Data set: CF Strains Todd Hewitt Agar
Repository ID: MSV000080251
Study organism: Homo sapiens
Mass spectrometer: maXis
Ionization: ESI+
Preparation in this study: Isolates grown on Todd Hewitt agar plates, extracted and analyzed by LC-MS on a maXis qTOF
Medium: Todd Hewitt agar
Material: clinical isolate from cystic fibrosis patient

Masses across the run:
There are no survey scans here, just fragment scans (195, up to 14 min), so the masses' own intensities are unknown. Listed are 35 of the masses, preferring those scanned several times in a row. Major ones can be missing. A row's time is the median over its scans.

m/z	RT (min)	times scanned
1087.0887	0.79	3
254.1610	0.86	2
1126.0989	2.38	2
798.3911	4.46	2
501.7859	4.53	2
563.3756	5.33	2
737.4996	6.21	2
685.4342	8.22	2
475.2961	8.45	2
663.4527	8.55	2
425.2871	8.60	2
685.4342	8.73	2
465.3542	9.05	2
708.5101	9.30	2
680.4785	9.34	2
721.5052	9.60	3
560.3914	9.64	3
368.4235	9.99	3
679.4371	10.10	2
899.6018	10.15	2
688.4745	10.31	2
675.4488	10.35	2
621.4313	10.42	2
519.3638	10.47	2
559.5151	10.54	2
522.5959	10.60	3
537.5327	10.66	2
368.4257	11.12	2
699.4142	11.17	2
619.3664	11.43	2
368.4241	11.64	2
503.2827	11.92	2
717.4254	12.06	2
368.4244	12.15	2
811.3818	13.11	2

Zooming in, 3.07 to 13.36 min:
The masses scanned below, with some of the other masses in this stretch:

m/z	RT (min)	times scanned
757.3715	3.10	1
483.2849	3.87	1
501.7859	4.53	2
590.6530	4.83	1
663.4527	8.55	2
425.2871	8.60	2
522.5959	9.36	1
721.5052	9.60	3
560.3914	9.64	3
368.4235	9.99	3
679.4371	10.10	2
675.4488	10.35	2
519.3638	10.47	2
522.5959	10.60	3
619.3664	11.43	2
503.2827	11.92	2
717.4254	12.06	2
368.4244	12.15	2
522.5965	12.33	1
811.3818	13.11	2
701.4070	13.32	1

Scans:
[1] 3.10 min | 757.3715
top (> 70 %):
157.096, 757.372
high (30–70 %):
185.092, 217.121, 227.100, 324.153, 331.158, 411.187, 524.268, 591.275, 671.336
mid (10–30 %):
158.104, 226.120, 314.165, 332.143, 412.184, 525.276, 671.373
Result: C32H53N8O13+; most likely C32H52N8O13 as [M+H]+. No structure assigned. A better scan would help confirm this.
Peak formulas, by exact mass:
757.372 = C32H53N8O13+ precursor
671.373 = C29H51N8O10+ (loss of C3H2O3)
671.336 = C28H47N8O11+ (loss of C4H6O2)
217.121 = C14H17O2+
185.092 = C8H13N2O3+
157.096 = C7H13N2O2+

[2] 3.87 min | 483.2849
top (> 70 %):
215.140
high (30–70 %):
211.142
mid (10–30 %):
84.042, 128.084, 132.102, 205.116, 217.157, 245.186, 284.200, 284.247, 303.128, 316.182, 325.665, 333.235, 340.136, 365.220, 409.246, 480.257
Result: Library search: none. Formula: undetermined.

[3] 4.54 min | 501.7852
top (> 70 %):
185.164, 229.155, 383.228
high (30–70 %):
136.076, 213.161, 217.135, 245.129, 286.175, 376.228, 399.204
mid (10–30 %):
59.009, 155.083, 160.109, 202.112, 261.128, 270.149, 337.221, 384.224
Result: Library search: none. Formula: undetermined. Fragments with one fitting formula: 136.076 C8H10NO+.

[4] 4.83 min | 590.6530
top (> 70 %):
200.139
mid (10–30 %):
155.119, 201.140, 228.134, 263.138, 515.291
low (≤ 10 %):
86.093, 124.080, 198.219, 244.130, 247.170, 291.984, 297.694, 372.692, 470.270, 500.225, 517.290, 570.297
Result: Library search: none. Formula: undetermined.

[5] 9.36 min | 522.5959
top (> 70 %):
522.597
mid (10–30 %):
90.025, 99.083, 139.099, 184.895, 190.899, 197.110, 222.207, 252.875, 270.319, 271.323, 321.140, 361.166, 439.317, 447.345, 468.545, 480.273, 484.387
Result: Tentative composition C36H76N+. Much of the strong signal is not assigned to this ion.

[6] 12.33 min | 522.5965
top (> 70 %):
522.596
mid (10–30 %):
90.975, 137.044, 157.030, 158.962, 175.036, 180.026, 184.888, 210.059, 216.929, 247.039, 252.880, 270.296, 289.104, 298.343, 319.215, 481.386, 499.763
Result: Tentative composition C36H76N+. Much of the strong signal is not assigned to this ion.

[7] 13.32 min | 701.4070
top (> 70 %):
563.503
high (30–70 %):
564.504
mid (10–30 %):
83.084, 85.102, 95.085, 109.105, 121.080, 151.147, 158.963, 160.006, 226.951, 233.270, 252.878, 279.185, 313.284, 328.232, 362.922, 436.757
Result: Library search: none. Formula: undetermined. Fragments with one fitting formula: 95.085 C7H11+, 85.102 C6H13+.

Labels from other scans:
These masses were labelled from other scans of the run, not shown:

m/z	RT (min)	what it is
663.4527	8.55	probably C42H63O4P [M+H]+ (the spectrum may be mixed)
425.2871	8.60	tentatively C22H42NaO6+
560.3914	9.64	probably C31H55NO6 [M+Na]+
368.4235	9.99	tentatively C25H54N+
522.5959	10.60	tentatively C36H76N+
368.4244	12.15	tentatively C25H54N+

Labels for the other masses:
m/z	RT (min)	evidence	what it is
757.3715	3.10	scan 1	probably C32H52N8O13 [M+H]+
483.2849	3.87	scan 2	unassigned
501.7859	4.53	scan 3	unassigned
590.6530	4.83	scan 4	unassigned
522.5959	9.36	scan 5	tentatively C36H76N+ (the spectrum may be mixed)
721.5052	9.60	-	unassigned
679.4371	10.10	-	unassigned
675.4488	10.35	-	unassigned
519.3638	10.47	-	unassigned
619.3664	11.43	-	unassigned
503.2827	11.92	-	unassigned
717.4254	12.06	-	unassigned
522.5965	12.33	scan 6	tentatively C36H76N+ (the spectrum may be mixed)
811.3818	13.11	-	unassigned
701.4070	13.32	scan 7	unassigned